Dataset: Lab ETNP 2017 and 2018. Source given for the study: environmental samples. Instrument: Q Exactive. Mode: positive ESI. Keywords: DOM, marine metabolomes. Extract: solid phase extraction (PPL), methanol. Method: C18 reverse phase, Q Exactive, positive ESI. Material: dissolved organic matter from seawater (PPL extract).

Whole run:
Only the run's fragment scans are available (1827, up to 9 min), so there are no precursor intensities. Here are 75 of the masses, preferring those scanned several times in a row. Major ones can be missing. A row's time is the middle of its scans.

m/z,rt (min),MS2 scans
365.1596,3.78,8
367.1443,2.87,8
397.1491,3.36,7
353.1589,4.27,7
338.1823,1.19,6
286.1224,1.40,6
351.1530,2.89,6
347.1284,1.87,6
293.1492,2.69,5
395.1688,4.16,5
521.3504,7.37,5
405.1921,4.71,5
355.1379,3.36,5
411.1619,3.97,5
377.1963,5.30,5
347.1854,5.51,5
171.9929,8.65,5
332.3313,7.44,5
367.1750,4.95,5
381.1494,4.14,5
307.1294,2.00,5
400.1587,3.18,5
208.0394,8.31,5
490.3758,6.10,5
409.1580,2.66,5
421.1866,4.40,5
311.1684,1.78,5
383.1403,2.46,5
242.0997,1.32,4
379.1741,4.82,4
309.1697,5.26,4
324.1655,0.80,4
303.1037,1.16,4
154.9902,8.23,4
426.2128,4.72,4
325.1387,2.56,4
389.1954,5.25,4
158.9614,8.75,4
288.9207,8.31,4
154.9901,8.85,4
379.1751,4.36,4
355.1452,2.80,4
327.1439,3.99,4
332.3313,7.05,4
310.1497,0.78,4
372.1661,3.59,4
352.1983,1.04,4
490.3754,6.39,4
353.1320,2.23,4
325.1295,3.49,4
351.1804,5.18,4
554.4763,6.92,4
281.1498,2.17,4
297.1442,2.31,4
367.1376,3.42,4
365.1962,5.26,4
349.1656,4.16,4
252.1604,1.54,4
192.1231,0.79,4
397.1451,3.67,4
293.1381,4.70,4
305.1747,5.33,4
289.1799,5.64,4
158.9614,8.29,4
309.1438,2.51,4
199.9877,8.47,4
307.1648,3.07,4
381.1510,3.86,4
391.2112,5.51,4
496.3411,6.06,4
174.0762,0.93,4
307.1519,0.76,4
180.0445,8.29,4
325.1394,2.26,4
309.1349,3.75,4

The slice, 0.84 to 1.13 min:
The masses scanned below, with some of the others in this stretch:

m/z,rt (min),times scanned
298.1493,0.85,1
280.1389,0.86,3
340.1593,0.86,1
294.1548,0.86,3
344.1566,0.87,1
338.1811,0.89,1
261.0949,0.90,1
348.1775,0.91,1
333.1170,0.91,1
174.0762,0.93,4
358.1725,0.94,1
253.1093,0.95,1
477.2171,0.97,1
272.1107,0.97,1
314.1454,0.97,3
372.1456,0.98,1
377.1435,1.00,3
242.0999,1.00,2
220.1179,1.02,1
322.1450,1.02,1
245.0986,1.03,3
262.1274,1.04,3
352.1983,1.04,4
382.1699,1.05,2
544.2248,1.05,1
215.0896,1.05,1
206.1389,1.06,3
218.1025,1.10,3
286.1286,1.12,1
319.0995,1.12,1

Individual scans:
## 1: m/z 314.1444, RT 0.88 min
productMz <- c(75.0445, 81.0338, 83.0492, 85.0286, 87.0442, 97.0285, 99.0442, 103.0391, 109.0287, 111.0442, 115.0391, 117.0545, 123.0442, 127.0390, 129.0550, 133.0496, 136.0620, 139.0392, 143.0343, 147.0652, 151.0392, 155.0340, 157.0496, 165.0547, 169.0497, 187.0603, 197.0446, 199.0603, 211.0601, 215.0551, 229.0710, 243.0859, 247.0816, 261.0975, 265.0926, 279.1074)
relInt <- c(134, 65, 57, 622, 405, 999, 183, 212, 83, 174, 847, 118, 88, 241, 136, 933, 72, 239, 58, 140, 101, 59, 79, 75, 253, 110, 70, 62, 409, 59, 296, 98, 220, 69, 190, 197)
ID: C11H24NO9+; most likely C11H20O9 as [M+NH4]+. No structure assigned. Estimated probability 0.98.
Peak formulas, by exact mass:
- m/z 75.0445 C3H7O2+
- m/z 81.0338 C5H5O+
- m/z 83.0492 C5H7O+
- m/z 85.0286 C4H5O2+
- m/z 87.0442 C4H7O2+
- m/z 97.0285 C5H5O2+
- m/z 99.0442 C5H7O2+
- m/z 103.0391 C4H7O3+
- m/z 109.0287 C6H5O2+
- m/z 111.0442 C6H7O2+
- m/z 115.0391 C5H7O3+
- m/z 117.0545 C5H9O3+
- m/z 123.0442 C7H7O2+
- m/z 127.0390 C6H7O3+
- m/z 129.0550 C6H9O3+
- m/z 133.0496 C5H9O4+
- m/z 139.0392 C7H7O3+
- m/z 143.0343 C6H7O4+
- m/z 147.0652 C6H11O4+
- m/z 151.0392 C8H7O3+
- m/z 155.0340 C7H7O4+
- m/z 157.0496 C7H9O4+
- m/z 165.0547 C9H9O3+
- m/z 169.0497 C8H9O4+
- m/z 187.0603 C8H11O5+
- m/z 197.0446 C9H9O5+
- m/z 199.0603 C9H11O5+
- m/z 211.0601 C10H11O5+
- m/z 215.0551 C9H11O6+
- m/z 229.0710 C10H13O6+
- m/z 243.0859 C11H15O6+
- m/z 247.0816 C10H15O7+
- m/z 261.0975 C11H17O7+
- m/z 265.0926 C10H17O8+
- m/z 279.1074 C11H19O8+

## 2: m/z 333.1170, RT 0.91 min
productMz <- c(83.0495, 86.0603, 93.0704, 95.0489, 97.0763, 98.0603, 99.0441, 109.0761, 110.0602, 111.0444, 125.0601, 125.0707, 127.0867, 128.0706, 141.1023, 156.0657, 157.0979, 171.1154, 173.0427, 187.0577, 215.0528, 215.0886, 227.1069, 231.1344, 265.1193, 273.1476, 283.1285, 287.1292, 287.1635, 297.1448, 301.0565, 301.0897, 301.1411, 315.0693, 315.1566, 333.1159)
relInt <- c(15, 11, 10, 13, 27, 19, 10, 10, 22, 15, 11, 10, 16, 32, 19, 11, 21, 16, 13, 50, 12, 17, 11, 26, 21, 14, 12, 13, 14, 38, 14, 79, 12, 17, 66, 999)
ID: Reads as metal adduct ion. Estimated probability 0.52.

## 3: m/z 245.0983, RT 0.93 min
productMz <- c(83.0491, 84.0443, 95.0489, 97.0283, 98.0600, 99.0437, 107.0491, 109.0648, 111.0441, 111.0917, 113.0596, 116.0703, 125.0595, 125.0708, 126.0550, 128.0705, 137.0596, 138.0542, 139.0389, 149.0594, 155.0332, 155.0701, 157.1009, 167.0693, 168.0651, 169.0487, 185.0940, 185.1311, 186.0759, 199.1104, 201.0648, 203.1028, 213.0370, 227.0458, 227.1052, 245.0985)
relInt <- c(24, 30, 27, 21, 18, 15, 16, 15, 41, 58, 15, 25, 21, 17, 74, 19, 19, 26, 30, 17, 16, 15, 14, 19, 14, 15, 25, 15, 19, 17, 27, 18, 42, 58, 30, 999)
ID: Fragments with one fitting formula: 157.1009 C12H13+, 109.0648 C7H9O+, 107.0491 C7H7O+, 95.0489 C6H7O+, 83.0491 C5H7O+. No confident formula. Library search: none.

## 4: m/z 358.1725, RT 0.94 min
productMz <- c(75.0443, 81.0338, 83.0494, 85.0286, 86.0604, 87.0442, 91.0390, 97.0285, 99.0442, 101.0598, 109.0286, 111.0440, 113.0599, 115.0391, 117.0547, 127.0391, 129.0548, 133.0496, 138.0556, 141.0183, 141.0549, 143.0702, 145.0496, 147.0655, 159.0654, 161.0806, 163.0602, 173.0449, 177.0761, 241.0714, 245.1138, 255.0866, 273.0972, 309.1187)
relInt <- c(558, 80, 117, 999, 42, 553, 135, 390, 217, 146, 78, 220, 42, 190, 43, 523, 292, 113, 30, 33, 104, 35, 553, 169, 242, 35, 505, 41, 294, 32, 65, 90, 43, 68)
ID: C13H28NO10+; most likely C13H24O10 as [M+NH4]+. No structure assigned. Estimated probability 1.00. Likely class: Organooxygen compounds.
Peak formulas, by exact mass:
- m/z 75.0443 C3H7O2+
- m/z 81.0338 C5H5O+
- m/z 83.0494 C5H7O+
- m/z 85.0286 C4H5O2+
- m/z 87.0442 C4H7O2+
- m/z 91.0390 C3H7O3+
- m/z 97.0285 C5H5O2+
- m/z 99.0442 C5H7O2+
- m/z 101.0598 C5H9O2+
- m/z 109.0286 C6H5O2+
- m/z 111.0440 C6H7O2+
- m/z 113.0599 C6H9O2+
- m/z 115.0391 C5H7O3+
- m/z 117.0547 C5H9O3+
- m/z 127.0391 C6H7O3+
- m/z 129.0548 C6H9O3+
- m/z 133.0496 C5H9O4+
- m/z 141.0549 C7H9O3+
- m/z 145.0496 C6H9O4+
- m/z 147.0655 C6H11O4+
- m/z 159.0654 C7H11O4+
- m/z 163.0602 C6H11O5+
- m/z 173.0449 C7H9O5+
- m/z 177.0761 C7H13O5+
- m/z 255.0866 C12H15O6+
- m/z 273.0972 C12H17O7+
- m/z 309.1187 C12H21O9+

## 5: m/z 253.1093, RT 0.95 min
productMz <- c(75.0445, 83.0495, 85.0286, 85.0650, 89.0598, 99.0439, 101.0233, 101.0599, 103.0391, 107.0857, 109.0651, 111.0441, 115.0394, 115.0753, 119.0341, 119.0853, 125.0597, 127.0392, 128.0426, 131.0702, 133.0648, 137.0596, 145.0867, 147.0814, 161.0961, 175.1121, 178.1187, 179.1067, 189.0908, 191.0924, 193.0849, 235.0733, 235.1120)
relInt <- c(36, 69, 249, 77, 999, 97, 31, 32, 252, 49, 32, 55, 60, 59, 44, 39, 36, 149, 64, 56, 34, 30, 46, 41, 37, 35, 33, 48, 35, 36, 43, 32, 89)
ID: Fragments with one fitting formula: 131.0702 C6H11O3+, 115.0753 C6H11O2+, 115.0394 C5H7O3+, 103.0391 C4H7O3+, 89.0598 C4H9O2+, 85.0650 C5H9O+, 83.0495 C5H7O+. No confident formula. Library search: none.

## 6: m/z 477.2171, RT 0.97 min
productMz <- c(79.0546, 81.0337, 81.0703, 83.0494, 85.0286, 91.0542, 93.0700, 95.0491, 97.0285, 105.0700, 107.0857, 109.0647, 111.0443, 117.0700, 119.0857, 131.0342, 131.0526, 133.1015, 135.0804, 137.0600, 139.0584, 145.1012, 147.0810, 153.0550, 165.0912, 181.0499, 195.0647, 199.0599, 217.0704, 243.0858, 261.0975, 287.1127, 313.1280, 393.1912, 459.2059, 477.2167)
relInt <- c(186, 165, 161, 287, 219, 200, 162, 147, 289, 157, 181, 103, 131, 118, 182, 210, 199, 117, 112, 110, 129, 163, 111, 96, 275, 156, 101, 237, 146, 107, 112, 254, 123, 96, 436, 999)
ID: Neutral losses: H2O to 459.2059. Ranked ion formulas (unconfirmed): C23H33N4O5S+ 0.56; C17H34N4NaO10+ 0.11. If right, neutral C23H32N4O5S, [M+H]+. If C23H33N4O5S+: assigned ions: 459.2059 C23H31N4O4S+, 393.1912 C22H25N4O3+, 287.1127 C14H15N4O3+, 261.0975 C12H13N4O3+, 199.0599 C9H11O5+, 195.0647 C10H11O4+, 181.0499 C9H9O4+, 165.0912 C10H13O2+, 153.0550 C8H9O3+, 147.0810 C10H11O+, 139.0584 C8H11S+, 137.0600 C8H9O2+, 135.0804 C9H11O+, 131.0526 C6H11OS+, 131.0342 C5H7O4+, 119.0857 C9H11+, 117.0700 C9H9+, 111.0443 C6H7O2+, 109.0647 C7H9O+, 107.0857 C8H11+, 105.0700 C8H9+, 97.0285 C5H5O2+, 95.0491 C6H7O+, 93.0700 C7H9+, 91.0542 C7H7+, 85.0286 C4H5O2+, 83.0494 C5H7O+, 81.0703 C6H9+, 81.0337 C5H5O+, 79.0546 C6H7+. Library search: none.

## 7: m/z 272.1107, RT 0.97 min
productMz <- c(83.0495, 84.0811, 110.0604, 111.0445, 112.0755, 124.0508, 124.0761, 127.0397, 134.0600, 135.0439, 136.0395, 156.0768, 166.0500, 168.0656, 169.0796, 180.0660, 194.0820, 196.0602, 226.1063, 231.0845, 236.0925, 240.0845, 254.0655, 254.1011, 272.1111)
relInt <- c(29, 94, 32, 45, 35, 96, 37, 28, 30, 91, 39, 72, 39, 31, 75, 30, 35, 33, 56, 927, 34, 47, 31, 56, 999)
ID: Tentative composition C10H19NNaO6+. This ion alone may not settle the call. Estimated probability 0.74.
Peak formulas, by exact mass:
- m/z 84.0811 C5H10N+
- m/z 111.0445 C6H7O2+
- m/z 135.0439 C8H7O2+
- m/z 136.0395 C7H6NO2+
- m/z 166.0500 C8H8NO3+
- m/z 231.0845 C8H16NaO6+
- m/z 240.0845 C9H15NNaO5+
- m/z 272.1111 precursor

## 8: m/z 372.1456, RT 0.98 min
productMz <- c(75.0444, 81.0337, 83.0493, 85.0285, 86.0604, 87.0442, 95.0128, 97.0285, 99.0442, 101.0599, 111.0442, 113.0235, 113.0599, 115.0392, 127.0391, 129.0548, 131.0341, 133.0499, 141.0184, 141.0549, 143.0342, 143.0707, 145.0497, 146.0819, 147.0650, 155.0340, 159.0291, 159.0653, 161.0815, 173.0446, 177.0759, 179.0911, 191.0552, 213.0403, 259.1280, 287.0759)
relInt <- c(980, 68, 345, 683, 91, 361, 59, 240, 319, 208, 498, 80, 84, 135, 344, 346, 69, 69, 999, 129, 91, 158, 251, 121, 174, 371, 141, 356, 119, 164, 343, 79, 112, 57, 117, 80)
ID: Fragments with one fitting formula: 173.0446 C7H9O5+, 159.0653 C7H11O4+, 159.0291 C6H7O5+, 155.0340 C7H7O4+, 146.0819 C6H12NO3+, 145.0497 C6H9O4+, 143.0707 C7H11O3+, 143.0342 C6H7O4+, 141.0549 C7H9O3+, 141.0184 C6H5O4+, 131.0341 C5H7O4+, 129.0548 C6H9O3+, 127.0391 C6H7O3+, 115.0392 C5H7O3+, 113.0599 C6H9O2+, 113.0235 C5H5O3+, 111.0442 C6H7O2+, 101.0599 C5H9O2+, 99.0442 C5H7O2+, 97.0285 C5H5O2+, 95.0128 C5H3O2+, 87.0442 C4H7O2+, 86.0604 C4H8NO+, 85.0285 C4H5O2+, 83.0493 C5H7O+, 81.0337 C5H5O+, 75.0444 C3H7O2+. Ranked ion formulas (unconfirmed): C20H22NO6+ 0.34. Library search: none.

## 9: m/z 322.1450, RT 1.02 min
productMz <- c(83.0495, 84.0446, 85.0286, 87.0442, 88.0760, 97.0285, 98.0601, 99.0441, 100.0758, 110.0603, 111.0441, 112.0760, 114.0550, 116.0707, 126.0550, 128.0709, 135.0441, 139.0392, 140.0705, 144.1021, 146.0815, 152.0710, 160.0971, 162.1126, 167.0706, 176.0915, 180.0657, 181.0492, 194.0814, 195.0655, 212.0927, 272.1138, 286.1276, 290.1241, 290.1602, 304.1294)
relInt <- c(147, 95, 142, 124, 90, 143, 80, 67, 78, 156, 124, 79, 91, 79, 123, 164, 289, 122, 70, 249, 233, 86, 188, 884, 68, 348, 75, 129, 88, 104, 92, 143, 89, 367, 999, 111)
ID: Fragments with one fitting formula: 162.1126 C7H16NO3+, 160.0971 C7H14NO3+, 152.0710 C8H10NO2+, 146.0815 C6H12NO3+, 144.1021 C7H14NO2+, 140.0705 C7H10NO2+, 139.0392 C7H7O3+, 128.0709 C6H10NO2+, 126.0550 C6H8NO2+, 116.0707 C5H10NO2+, 114.0550 C5H8NO2+, 112.0760 C6H10NO+, 111.0441 C6H7O2+, 110.0603 C6H8NO+, 100.0758 C5H10NO+, 99.0441 C5H7O2+, 98.0601 C5H8NO+, 97.0285 C5H5O2+, 88.0760 C4H10NO+, 87.0442 C4H7O2+, 85.0286 C4H5O2+, 84.0446 C4H6NO+, 83.0495 C5H7O+. No confident formula. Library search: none.

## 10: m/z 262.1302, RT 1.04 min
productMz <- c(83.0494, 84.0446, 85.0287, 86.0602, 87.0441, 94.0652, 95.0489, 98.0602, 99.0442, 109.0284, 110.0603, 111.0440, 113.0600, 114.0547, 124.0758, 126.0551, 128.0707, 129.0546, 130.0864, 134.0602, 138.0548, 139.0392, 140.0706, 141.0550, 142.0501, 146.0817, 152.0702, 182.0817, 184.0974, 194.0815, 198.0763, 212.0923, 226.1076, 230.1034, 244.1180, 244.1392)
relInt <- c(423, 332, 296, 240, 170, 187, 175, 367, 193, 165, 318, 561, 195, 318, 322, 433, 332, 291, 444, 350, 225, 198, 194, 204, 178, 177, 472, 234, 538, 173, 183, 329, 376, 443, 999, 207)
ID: C11H20NO6+; most likely C11H19NO6 as [M+H]+. No structure assigned. Estimated probability 0.71.
Peak formulas, by exact mass:
- m/z 83.0494 C5H7O+
- m/z 84.0446 C4H6NO+
- m/z 85.0287 C4H5O2+
- m/z 86.0602 C4H8NO+
- m/z 87.0441 C4H7O2+
- m/z 94.0652 C6H8N+
- m/z 95.0489 C6H7O+
- m/z 98.0602 C5H8NO+
- m/z 99.0442 C5H7O2+
- m/z 109.0284 C6H5O2+
- m/z 110.0603 C6H8NO+
- m/z 111.0440 C6H7O2+
- m/z 113.0600 C6H9O2+
- m/z 114.0547 C5H8NO2+
- m/z 124.0758 C7H10NO+
- m/z 126.0551 C6H8NO2+
- m/z 128.0707 C6H10NO2+
- m/z 129.0546 C6H9O3+
- m/z 130.0864 C6H12NO2+
- m/z 134.0602 C8H8NO+
- m/z 138.0548 C7H8NO2+
- m/z 139.0392 C7H7O3+
- m/z 140.0706 C7H10NO2+
- m/z 141.0550 C7H9O3+
- m/z 142.0501 C6H8NO3+
- m/z 146.0817 C6H12NO3+
- m/z 152.0702 C8H10NO2+
- m/z 182.0817 C9H12NO3+
- m/z 184.0974 C9H14NO3+
- m/z 194.0815 C10H12NO3+
- m/z 198.0763 C9H12NO4+
- m/z 212.0923 C10H14NO4+
- m/z 226.1076 C11H16NO4+
- m/z 230.1034 C10H16NO5+
- m/z 244.1180 C11H18NO5+

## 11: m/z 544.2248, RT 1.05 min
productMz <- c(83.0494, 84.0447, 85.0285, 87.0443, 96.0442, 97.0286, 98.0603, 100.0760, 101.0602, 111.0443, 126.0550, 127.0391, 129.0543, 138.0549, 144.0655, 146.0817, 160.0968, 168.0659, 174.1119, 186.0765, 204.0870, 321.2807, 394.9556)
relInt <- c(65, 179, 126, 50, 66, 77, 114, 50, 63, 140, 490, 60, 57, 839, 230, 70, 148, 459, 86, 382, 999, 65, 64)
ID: [M+H]+ of C21H37NO15; a weak lead is COC1OC(CO)C(O)C(OC2OC(CO)C(O)C(O)C2OC2OC(C)C(O)C(O)C2O)C1NC(C)=O or something close to it. Estimated probability 0.51.
Peak formulas, by exact mass:
- m/z 83.0494 C5H7O+
- m/z 84.0447 C4H6NO+
- m/z 85.0285 C4H5O2+
- m/z 87.0443 C4H7O2+
- m/z 96.0442 C5H6NO+
- m/z 97.0286 C5H5O2+
- m/z 98.0603 C5H8NO+
- m/z 100.0760 C5H10NO+
- m/z 101.0602 C5H9O2+
- m/z 111.0443 C6H7O2+
- m/z 126.0550 C6H8NO2+
- m/z 127.0391 C6H7O3+
- m/z 129.0543 C6H9O3+
- m/z 138.0549 C7H8NO2+
- m/z 144.0655 C6H10NO3+
- m/z 146.0817 C6H12NO3+
- m/z 160.0968 C7H14NO3+
- m/z 168.0659 C8H10NO3+
- m/z 174.1119 C8H16NO3+
- m/z 186.0765 C8H12NO4+
- m/z 204.0870 C8H14NO5+

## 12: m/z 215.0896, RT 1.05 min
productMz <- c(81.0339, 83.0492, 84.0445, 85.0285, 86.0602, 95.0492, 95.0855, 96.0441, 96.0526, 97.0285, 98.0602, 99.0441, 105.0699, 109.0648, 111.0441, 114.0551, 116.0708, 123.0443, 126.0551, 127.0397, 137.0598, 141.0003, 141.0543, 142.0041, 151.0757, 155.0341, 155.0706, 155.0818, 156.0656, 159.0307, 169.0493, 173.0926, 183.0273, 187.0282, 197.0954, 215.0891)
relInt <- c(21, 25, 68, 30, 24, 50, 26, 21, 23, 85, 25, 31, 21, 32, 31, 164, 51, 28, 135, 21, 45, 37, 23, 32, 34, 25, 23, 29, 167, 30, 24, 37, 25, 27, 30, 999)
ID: Tentative composition C8H16NaO5+. This scan alone may not settle the call.

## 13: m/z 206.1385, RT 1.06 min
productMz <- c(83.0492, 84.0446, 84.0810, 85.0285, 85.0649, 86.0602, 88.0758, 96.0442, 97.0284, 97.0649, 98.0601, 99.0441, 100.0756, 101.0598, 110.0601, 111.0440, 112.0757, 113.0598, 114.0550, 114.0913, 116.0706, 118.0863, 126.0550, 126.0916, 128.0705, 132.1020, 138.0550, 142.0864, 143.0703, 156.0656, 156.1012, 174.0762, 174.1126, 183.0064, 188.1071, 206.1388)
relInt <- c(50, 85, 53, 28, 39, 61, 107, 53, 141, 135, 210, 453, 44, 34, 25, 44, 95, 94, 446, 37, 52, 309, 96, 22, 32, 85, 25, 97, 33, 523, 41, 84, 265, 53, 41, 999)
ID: The ion is C9H20NO4+. Estimated probability 0.94.
Peak formulas, by exact mass:
- m/z 83.0492 C5H7O+
- m/z 84.0446 C4H6NO+
- m/z 84.0810 C5H10N+
- m/z 85.0285 C4H5O2+
- m/z 85.0649 C5H9O+
- m/z 86.0602 C4H8NO+
- m/z 88.0758 C4H10NO+
- m/z 96.0442 C5H6NO+
- m/z 97.0284 C5H5O2+
- m/z 97.0649 C6H9O+
- m/z 98.0601 C5H8NO+
- m/z 99.0441 C5H7O2+
- m/z 100.0756 C5H10NO+
- m/z 101.0598 C5H9O2+
- m/z 110.0601 C6H8NO+
- m/z 111.0440 C6H7O2+
- m/z 112.0757 C6H10NO+
- m/z 113.0598 C6H9O2+
- m/z 114.0913 C6H12NO+
- m/z 116.0706 C5H10NO2+
- m/z 118.0863 C5H12NO2+
- m/z 126.0550 C6H8NO2+
- m/z 126.0916 C7H12NO+
- m/z 128.0705 C6H10NO2+
- m/z 132.1020 C6H14NO2+
- m/z 142.0864 C7H12NO2+
- m/z 143.0703 C7H11O3+
- m/z 156.1012 C8H14NO2+
- m/z 174.1126 C8H16NO3+
- m/z 206.1388 precursor

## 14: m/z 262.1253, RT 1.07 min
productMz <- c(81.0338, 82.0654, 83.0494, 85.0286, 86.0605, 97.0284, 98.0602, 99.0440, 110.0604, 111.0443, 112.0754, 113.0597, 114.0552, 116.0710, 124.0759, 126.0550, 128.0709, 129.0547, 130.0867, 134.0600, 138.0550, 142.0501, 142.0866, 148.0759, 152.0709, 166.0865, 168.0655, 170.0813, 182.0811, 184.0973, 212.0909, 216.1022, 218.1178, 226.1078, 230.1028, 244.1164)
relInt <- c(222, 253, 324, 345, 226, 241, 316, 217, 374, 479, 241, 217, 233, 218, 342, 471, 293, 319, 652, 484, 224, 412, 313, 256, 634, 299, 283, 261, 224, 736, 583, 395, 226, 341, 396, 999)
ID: Fragments with one fitting formula: 124.0759 C7H10NO+, 110.0604 C6H8NO+, 98.0602 C5H8NO+, 86.0605 C4H8NO+, 83.0494 C5H7O+, 82.0654 C5H8N+, 81.0338 C5H5O+. Ranked ion formulas (unconfirmed): C9H21NNaO6+ 0.15. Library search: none.

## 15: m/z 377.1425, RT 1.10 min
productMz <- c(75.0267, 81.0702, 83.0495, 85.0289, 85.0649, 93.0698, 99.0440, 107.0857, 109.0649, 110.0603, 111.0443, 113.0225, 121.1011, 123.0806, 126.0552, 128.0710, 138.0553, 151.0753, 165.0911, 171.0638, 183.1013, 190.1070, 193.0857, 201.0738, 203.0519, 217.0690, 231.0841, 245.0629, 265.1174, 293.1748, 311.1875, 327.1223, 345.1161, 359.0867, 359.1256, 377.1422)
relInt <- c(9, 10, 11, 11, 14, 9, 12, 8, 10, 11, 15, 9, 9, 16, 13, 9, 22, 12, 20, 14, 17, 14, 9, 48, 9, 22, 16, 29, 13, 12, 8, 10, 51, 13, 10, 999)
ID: Tentative composition C14H26NaO10+. Estimated probability 0.59. Likely class: Organooxygen compounds.
Peak formulas, by exact mass:
- m/z 81.0702 C6H9+
- m/z 83.0495 C5H7O+
- m/z 85.0289 C4H5O2+
- m/z 85.0649 C5H9O+
- m/z 93.0698 C7H9+
- m/z 99.0440 C5H7O2+
- m/z 107.0857 C8H11+
- m/z 109.0649 C7H9O+
- m/z 111.0443 C6H7O2+
- m/z 113.0225 C5H5O3+
- m/z 121.1011 C9H13+
- m/z 123.0806 C8H11O+
- m/z 151.0753 C9H11O2+
- m/z 165.0911 C10H13O2+
- m/z 171.0638 C6H12NaO4+
- m/z 183.1013 C10H15O3+
- m/z 193.0857 C11H13O3+
- m/z 201.0738 C7H14NaO5+
- m/z 203.0519 C6H12NaO6+
- m/z 217.0690 C7H14NaO6+
- m/z 231.0841 C8H16NaO6+
- m/z 245.0629 C8H14NaO7+
- m/z 345.1161 C13H22NaO9+
- m/z 377.1422 precursor

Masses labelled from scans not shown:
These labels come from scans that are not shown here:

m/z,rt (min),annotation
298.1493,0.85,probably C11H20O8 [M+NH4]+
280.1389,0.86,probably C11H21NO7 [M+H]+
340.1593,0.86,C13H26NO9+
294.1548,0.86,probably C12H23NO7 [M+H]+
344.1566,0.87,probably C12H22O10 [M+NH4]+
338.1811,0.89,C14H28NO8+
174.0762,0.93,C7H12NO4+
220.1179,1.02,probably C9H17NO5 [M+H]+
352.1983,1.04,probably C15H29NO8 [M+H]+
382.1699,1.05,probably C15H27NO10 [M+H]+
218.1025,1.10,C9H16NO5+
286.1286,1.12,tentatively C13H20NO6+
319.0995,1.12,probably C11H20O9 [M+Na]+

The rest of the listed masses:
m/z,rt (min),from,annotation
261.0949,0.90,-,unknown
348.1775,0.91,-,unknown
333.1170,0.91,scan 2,probably a metal adduct ion
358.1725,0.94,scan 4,probably C13H24O10 [M+NH4]+
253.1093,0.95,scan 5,unknown
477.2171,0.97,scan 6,unknown
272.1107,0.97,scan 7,tentatively C10H19NNaO6+
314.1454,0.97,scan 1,probably C11H20O9 [M+NH4]+
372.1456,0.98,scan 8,unknown
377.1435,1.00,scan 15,tentatively C14H26NaO10+
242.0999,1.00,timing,probably [M+Na]+ of the molecule that gives 220.1179 (C9H17NO5)
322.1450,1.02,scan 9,unknown
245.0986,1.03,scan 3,unknown
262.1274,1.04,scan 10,probably C11H19NO6 [M+H]+
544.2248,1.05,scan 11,"tentatively COC1OC(CO)C(O)C(OC2OC(CO)C(O)C(O)C2OC2OC(C)C(O)C(O)C2O)C1NC(C)=O or an isomer, C21H37NO15 [M+H]+"
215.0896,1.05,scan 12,tentatively C8H16NaO5+
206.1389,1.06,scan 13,C9H20NO4+

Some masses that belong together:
- At 1.02 min, 2 masses probably come from one molecule, C9H17NO5: 220.1179 [M+H]+ and 242.0999 [M+Na]+.